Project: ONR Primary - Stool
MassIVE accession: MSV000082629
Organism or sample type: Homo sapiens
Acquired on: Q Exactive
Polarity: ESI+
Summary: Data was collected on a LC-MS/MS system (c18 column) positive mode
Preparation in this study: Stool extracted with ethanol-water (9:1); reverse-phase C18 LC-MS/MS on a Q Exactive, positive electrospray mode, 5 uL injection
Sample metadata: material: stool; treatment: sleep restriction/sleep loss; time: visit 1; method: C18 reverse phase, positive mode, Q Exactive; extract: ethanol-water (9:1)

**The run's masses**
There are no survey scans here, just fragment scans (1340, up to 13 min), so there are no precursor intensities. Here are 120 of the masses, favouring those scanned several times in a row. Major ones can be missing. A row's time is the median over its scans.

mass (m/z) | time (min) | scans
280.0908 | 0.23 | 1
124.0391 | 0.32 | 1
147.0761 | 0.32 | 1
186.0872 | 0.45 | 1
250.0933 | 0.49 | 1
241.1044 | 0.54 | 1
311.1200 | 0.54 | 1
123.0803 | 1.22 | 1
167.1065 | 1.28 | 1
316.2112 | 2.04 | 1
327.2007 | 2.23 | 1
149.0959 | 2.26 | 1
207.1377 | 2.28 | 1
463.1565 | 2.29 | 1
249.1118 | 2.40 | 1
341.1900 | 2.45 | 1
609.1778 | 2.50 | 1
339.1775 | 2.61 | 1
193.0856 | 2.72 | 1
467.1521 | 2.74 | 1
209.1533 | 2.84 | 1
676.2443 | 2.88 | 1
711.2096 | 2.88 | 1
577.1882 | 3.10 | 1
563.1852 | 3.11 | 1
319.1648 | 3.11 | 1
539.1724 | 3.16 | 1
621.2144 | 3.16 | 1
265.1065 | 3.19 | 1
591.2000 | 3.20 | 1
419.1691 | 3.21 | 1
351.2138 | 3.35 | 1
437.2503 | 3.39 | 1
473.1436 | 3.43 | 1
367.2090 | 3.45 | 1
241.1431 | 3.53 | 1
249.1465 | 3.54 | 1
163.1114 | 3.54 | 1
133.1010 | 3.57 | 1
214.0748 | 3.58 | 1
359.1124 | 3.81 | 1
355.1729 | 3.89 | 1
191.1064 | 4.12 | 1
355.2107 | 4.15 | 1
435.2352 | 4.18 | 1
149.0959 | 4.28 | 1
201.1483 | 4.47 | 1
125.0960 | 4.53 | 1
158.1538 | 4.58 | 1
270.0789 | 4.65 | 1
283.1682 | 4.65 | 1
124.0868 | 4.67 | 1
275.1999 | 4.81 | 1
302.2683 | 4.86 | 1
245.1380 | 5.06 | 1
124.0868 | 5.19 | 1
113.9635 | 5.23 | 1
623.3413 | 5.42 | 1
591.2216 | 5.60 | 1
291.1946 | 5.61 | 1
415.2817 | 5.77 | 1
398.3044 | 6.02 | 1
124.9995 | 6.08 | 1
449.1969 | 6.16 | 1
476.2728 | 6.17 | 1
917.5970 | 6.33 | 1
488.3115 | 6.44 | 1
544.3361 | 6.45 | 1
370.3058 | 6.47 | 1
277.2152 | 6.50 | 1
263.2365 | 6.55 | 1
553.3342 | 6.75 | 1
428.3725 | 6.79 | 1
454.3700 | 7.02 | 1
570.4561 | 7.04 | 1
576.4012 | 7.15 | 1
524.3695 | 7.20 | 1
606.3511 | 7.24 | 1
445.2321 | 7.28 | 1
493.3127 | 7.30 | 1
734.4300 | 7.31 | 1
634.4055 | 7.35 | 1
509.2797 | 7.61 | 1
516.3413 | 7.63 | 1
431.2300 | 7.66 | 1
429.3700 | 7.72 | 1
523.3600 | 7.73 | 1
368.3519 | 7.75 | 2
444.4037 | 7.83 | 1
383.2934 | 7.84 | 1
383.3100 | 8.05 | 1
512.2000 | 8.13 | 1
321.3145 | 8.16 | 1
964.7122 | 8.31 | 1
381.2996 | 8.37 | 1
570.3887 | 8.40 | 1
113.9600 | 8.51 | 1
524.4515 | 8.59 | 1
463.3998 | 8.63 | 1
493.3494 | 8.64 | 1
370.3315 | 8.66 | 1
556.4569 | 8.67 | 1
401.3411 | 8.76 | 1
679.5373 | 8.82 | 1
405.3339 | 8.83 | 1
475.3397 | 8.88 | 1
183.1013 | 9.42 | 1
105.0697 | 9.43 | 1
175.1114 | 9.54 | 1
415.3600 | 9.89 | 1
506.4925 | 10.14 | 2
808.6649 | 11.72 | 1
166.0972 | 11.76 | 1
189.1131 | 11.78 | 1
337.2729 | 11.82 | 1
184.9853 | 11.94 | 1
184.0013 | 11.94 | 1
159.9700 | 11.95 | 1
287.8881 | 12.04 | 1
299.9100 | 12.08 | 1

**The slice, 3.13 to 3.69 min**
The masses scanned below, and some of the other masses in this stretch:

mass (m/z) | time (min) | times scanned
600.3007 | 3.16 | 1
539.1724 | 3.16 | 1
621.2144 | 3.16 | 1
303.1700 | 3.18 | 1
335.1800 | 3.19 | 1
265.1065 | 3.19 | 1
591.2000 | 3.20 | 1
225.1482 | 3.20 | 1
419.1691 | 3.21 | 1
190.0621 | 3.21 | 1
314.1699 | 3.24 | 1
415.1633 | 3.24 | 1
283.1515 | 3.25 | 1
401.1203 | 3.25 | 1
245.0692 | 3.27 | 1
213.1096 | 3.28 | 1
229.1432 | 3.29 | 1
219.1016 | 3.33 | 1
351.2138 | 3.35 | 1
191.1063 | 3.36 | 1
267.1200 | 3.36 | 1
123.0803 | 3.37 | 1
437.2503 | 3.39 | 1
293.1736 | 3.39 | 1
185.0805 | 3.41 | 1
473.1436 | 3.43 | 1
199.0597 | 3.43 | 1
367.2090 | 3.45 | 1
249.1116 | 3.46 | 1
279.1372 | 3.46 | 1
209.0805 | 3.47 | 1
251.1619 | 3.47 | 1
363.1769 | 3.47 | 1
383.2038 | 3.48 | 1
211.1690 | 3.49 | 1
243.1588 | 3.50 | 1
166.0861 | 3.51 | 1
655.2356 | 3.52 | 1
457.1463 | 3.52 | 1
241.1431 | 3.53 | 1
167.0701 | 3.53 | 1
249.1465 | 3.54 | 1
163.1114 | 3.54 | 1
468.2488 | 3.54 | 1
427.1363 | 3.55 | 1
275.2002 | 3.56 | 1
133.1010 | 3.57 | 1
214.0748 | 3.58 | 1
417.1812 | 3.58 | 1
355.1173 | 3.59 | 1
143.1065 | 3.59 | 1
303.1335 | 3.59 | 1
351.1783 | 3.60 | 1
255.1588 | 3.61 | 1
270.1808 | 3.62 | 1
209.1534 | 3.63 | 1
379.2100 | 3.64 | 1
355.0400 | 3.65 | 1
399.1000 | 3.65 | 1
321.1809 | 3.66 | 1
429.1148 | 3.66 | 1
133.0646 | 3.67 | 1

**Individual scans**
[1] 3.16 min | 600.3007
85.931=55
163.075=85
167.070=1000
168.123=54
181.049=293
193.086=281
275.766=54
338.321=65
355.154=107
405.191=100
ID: Ion C29H46NO12+, likely [M+NH4]+ of C29H42O12; structure open. (p = 0.95).
Fragment ions:
  163.075 C10H11O2+
  167.070 C9H11O3+
  181.049 C9H9O4+
  193.086 C11H13O3+
  405.191 C22H29O7+

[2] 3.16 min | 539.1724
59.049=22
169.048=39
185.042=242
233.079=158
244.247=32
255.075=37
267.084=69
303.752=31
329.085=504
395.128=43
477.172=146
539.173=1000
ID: Ion C23H32NaO13+, likely [M+Na]+ of C23H32O13; structure open. (p = 0.98). Likely class: Saccharolipids.
Chance of each structure for C23H32O13 [M+Na]+:
  COc1cc(C=CCO)cc(OC)c1OC1OC(COC(=O)CC(C)(O)CC(=O)O)C(O)C(O)C1O 0.44
  COC(=O)CCc1ccc(OC)cc1OC1OC(COC(=O)CC(C)(O)CC(=O)O)C(O)C(O)C1O 0.05
  other 0.51
Fragment ions:
  59.049 C3H7O+
  169.048 C8H9O4+
  185.042 C6H10NaO5+
  233.079 C11H14NaO4+
  267.084 C11H16NaO6+
  329.085 C12H18NaO9+
  477.172 C22H30NaO10+ (loss of CH2O3)
  539.173 C23H32NaO13+ precursor

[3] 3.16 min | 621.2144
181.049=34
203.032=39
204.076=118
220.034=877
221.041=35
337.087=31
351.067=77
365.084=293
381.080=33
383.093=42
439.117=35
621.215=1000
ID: Ion C28H38NaO14+, likely [M+Na]+ of C28H38O14; structure open. (p = 0.98).
Fragment ions:
  203.032 C9H8NaO4+
  204.076 C10H13NaO3+•
  220.034 C9H9NaO5+•
  351.067 C14H16NaO9+
  365.084 C15H18NaO9+
  383.093 C15H20NaO10+
  621.215 C28H38NaO14+ precursor

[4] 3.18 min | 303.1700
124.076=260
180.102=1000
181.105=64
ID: Tentative composition C17H23N2O3+. (p = 0.53).
Fragment ions:
  124.076 C7H10NO+
  180.102 C10H14NO2+

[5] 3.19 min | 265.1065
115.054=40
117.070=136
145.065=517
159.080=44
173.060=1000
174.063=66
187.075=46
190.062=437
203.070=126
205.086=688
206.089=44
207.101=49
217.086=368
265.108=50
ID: Ion formula C14H17O5+; adduct and structure open. (p = 1.00).
Fragment ions:
  117.070 C9H9+
  145.065 C10H9O+
  159.080 C11H11O+
  173.060 C11H9O2+ (loss of C3H8O3)
  187.075 C12H11O2+ (loss of C2H6O3)
  190.062 C11H10O3+•
  203.070 C12H11O3+ (loss of C2H6O2)
  205.086 C12H13O3+ (loss of C2H4O2)
  207.101 C12H15O3+ (loss of C2H2O2)
  217.086 C13H13O3+ (loss of CH4O2)
  265.108 C14H17O5+ precursor

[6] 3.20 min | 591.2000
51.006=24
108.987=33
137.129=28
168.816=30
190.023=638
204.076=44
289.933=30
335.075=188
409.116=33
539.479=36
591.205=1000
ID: Tentative composition C27H36NaO13+. (p = 0.76).
Fragment ions:
  190.023 C8H7NaO4+•
  591.205 C27H36NaO13+ precursor

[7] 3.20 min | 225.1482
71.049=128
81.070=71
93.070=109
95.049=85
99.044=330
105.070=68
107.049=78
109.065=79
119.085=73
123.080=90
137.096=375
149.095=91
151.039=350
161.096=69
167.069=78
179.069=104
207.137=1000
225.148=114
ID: Ion C13H21O3+, likely [M+H]+ of C13H20O3; structure open. (p = 0.94).
Fragment ions:
  71.049 C4H7O+
  81.070 C6H9+
  93.070 C7H9+
  95.049 C6H7O+
  99.044 C5H7O2+
  105.070 C8H9+
  107.049 C7H7O+
  109.065 C7H9O+
  119.085 C9H11+
  123.080 C8H11O+
  137.096 C9H13O+ (loss of C4H8O2)
  149.095 C10H13O+ (loss of C3H8O2)
  161.096 C11H13O+
  167.069 C9H11O3+ (loss of C4H10)
  207.137 C13H19O2+ (loss of H2O)
  225.148 C13H21O3+ precursor

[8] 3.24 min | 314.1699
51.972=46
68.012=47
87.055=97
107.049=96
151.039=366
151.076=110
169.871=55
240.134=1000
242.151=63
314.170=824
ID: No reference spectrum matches. Formula: undetermined. By mass alone: 151.076 C9H11O2+, 107.049 C7H7O+, 87.055 C3H7N2O+.

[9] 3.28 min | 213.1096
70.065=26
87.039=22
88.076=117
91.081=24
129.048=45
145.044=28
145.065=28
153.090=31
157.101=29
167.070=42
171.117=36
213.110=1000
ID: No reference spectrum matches. Formula: undetermined. By mass alone: 167.070 C9H11O3+, 88.076 C4H10NO+, 70.065 C4H8N+. Commonly read as 70.065 (proline immonium), though other structures fit.

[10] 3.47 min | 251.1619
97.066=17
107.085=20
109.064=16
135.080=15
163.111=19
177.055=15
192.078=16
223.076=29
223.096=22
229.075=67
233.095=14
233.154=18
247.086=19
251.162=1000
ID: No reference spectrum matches. Formula: undetermined. By mass alone: 163.111 C11H15O+.

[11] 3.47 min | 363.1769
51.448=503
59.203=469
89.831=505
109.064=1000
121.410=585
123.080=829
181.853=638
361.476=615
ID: Tentative composition C18H28NaO6+. This ion alone may not settle the call. Much of the strong signal is not assigned to this ion.

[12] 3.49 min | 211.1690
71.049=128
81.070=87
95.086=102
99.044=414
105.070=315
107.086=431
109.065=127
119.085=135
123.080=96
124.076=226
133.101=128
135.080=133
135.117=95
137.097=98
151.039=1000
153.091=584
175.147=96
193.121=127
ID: Ion C13H23O2+, likely [M+H]+ of C13H22O2; structure open. (p = 1.00).
Fragment ions:
  71.049 C4H7O+
  81.070 C6H9+
  95.086 C7H11+
  99.044 C5H7O2+
  105.070 C8H9+
  107.086 C8H11+
  109.065 C7H9O+
  123.080 C8H11O+ (loss of C5H12O)
  133.101 C10H13+
  135.117 C10H15+ (loss of C3H8O2)
  137.097 C9H13O+ (loss of C4H10O)
  153.091 C9H13O2+ (loss of C4H10)
  175.147 C13H19+ (loss of 2 H2O)

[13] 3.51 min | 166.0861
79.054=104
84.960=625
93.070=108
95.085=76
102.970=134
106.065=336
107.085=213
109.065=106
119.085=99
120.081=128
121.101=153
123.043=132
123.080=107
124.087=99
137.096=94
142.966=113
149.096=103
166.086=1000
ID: Ion C9H12NO2+, likely [M+H]+ of C9H11NO2; structure open.

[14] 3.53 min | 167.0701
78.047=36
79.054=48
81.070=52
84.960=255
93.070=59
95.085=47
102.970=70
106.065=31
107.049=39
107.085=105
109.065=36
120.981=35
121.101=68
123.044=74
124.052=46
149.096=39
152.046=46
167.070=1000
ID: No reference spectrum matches. Formula: undetermined. Precursor loses C2H4O2 to 107.049, C2H2O3 to 93.070, C3H2O3 to 81.070. By mass alone: 123.044 C7H7O2+, 109.065 C7H9O+, 107.085 C8H11+, 107.049 C7H7O+, 106.065 C7H8N+, 95.085 C7H11+, 93.070 C7H9+, 81.070 C6H9+, 79.054 C6H7+.

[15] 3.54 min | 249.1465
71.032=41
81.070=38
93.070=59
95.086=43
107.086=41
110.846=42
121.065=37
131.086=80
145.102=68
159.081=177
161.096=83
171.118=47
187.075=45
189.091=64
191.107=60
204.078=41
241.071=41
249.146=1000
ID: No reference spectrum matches. Formula: undetermined. By mass alone: 107.086 C8H11+, 95.086 C7H11+, 93.070 C7H9+, 81.070 C6H9+.

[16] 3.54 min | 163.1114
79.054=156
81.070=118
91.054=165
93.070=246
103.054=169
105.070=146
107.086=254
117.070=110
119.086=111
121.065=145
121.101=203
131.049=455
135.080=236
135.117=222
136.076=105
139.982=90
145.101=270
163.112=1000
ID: Ion formula C11H15O+; adduct and structure open. (p = 1.00).
Fragment ions:
  79.054 C6H7+ (loss of C5H8O)
  81.070 C6H9+ (loss of C5H6O)
  91.054 C7H7+ (loss of C4H8O)
  93.070 C7H9+ (loss of C4H6O)
  103.054 C8H7+ (loss of C3H8O)
  105.070 C8H9+ (loss of C3H6O)
  107.086 C8H11+ (loss of C3H4O)
  117.070 C9H9+ (loss of C2H6O)
  119.086 C9H11+ (loss of C2H4O)
  121.065 C8H9O+ (loss of C3H6)
  121.101 C9H13+ (loss of C2H2O)
  135.080 C9H11O+ (loss of C2H4)
  135.117 C10H15+ (loss of CO)
  145.101 C11H13+ (loss of H2O)
  163.112 C11H15O+ precursor

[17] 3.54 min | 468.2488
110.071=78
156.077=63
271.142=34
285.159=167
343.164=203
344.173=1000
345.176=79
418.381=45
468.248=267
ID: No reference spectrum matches. Formula candidates: C26H34N3O5+ 0.82. Top candidate: [M+H]+ of C26H33N3O5. Assuming C26H34N3O5+: fragment formulas: 343.164 C19H23N2O4+, 285.159 C17H21N2O2+, 156.077 C6H10N3O2+, 110.071 C5H8N3+.

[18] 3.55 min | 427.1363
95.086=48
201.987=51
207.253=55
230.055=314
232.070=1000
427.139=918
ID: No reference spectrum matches. Formula candidates: C21H24NaO8+ 0.18.

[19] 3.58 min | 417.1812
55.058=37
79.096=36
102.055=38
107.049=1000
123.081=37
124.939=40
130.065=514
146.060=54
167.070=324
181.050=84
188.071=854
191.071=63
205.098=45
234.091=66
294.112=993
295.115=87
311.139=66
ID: Ion C25H25N2O4+, likely [M+H]+ of C25H24N2O4; structure open. This scan alone may not settle the call. (p = 0.89).
Fragment ions:
  107.049 C7H7O+
  130.065 C9H8N+
  146.060 C9H8NO+
  167.070 C9H11O3+
  181.050 C9H9O4+
  188.071 C11H10NO2+
  191.071 C11H11O3+
  205.098 C11H13N2O2+
  234.091 C16H12NO+
  294.112 C18H16NO3+
  311.139 C18H19N2O3+

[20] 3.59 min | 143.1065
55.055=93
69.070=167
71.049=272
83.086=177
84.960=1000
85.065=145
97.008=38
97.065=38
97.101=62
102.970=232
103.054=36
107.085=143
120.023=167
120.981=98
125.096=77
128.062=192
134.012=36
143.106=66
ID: Ion formula C8H15O2+; adduct and structure open. Much of the strong signal is not assigned to this ion.

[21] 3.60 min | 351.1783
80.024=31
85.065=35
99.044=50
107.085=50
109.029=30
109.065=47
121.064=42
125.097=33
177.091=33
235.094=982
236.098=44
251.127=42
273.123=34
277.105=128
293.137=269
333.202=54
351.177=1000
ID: Ion C17H28NaO6+, likely [M+Na]+ of C17H28O6; structure open. (p = 0.88).
Fragment ions:
  99.044 C5H7O2+
  107.085 C8H11+
  109.065 C7H9O+
  121.064 C8H9O+
  235.094 C11H16NaO4+
  251.127 C14H19O4+
  277.105 C13H18NaO5+ (loss of C4H10O)
  293.137 C14H22NaO5+ (loss of C3H6O)
  351.177 C17H28NaO6+ precursor

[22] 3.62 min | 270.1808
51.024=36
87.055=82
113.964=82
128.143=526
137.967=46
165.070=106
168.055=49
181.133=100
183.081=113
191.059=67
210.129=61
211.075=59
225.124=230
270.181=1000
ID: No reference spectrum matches. Formula candidates: C13H24N3O3+ 0.21. Precursor loses C2H7N to 225.124. By mass alone: 128.143 C8H18N+, 87.055 C3H7N2O+.

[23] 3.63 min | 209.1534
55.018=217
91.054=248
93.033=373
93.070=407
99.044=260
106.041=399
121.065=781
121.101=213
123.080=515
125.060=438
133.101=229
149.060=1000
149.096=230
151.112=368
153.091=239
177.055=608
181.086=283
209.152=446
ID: Ion C13H21O2+, likely [M+H]+ of C13H20O2; structure open. (p = 0.80).
Fragment ions:
  55.018 C3H3O+
  91.054 C7H7+
  93.033 C6H5O+
  93.070 C7H9+
  99.044 C5H7O2+
  106.041 C7H6O+•
  121.065 C8H9O+ (loss of C5H12O)
  121.101 C9H13+ (loss of C4H8O2)
  123.080 C8H11O+ (loss of C5H10O)
  125.060 C7H9O2+ (loss of C6H12)
  133.101 C10H13+ (loss of C3H8O2)
  149.096 C10H13O+ (loss of C3H8O)
  151.112 C10H15O+ (loss of C3H6O)
  153.091 C9H13O2+ (loss of C4H8)
  209.152 C13H21O2+ precursor

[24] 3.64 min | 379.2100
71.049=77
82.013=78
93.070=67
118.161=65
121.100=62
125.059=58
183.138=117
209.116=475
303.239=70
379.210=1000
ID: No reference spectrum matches. Formula: undetermined. By mass alone: 93.070 C7H9+, 71.049 C4H7O+.

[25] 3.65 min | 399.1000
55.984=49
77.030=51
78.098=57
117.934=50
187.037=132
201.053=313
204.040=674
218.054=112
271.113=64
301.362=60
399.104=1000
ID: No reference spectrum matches. Formula candidates: C14H20N2NaO10+ 0.69. Top candidate: [M+Na]+ of C14H20N2O10. Assuming C14H20N2NaO10+: assigned ions: 201.053 C10H10NaO3+, 187.037 C9H8NaO3+.

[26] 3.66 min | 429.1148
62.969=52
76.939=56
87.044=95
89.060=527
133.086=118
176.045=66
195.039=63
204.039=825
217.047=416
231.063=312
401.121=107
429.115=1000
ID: Tentative composition C20H22NaO9+. (p = 0.85).
Fragment ions:
  87.044 C4H7O2+
  89.060 C4H9O2+
  133.086 C6H13O3+
  204.039 C9H9NaO4+•
  217.047 C10H10NaO4+
  231.063 C11H12NaO4+
  401.121 C19H22NaO8+ (loss of CO)
  429.115 C20H22NaO9+ precursor

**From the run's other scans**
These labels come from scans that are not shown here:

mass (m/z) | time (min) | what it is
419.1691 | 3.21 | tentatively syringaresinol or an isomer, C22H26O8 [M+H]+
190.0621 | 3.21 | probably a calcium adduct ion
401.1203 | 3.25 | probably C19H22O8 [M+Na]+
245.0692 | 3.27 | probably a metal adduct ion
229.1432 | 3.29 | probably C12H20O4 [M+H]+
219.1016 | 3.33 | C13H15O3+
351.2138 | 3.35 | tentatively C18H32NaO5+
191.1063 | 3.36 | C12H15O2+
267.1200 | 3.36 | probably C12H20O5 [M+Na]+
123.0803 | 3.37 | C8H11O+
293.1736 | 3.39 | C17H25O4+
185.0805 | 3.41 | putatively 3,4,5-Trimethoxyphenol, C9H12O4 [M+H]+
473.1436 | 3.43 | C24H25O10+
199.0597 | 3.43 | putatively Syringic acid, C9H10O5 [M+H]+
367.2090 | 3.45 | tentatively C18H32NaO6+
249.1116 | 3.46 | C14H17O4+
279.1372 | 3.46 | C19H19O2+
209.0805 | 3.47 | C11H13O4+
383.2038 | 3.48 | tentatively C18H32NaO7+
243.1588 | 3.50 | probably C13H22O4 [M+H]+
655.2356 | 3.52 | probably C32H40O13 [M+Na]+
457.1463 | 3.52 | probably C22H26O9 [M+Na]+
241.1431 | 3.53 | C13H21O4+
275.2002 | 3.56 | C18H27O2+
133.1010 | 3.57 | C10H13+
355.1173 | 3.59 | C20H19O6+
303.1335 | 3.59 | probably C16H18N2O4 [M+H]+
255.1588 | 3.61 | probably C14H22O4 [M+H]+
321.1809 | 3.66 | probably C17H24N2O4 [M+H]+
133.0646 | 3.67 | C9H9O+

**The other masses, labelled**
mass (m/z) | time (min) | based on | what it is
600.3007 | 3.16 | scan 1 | probably C29H42O12 [M+NH4]+
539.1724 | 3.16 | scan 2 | probably C23H32O13 [M+Na]+
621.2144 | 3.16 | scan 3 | probably C28H38O14 [M+Na]+
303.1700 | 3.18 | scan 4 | tentatively C17H23N2O3+
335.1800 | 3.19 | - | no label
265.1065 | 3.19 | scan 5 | C14H17O5+
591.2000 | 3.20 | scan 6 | tentatively C27H36NaO13+
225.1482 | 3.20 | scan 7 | probably C13H20O3 [M+H]+
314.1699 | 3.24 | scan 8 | no label
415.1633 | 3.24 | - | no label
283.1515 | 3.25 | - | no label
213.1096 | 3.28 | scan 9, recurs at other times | no label (perhaps background, or a peak's tail)
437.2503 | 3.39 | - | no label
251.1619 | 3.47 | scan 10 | no label
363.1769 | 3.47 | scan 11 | tentatively C18H28NaO6+ (the spectrum may be mixed)
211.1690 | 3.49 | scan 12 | probably C13H22O2 [M+H]+
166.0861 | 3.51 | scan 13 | probably C9H11NO2 [M+H]+
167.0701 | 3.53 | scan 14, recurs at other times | no label (perhaps background, or a peak's tail)
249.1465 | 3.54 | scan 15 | no label
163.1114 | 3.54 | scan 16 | C11H15O+
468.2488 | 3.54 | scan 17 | no label
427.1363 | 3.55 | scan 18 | no label
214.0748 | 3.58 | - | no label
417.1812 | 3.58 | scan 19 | probably C25H24N2O4 [M+H]+
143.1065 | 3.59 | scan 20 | probably C8H15O2+ (the spectrum may be mixed)
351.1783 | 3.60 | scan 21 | probably C17H28O6 [M+Na]+
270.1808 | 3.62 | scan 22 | no label
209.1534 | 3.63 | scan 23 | probably C13H20O2 [M+H]+
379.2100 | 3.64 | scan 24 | no label
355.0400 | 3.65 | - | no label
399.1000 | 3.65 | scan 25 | no label
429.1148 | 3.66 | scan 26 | tentatively C20H22NaO9+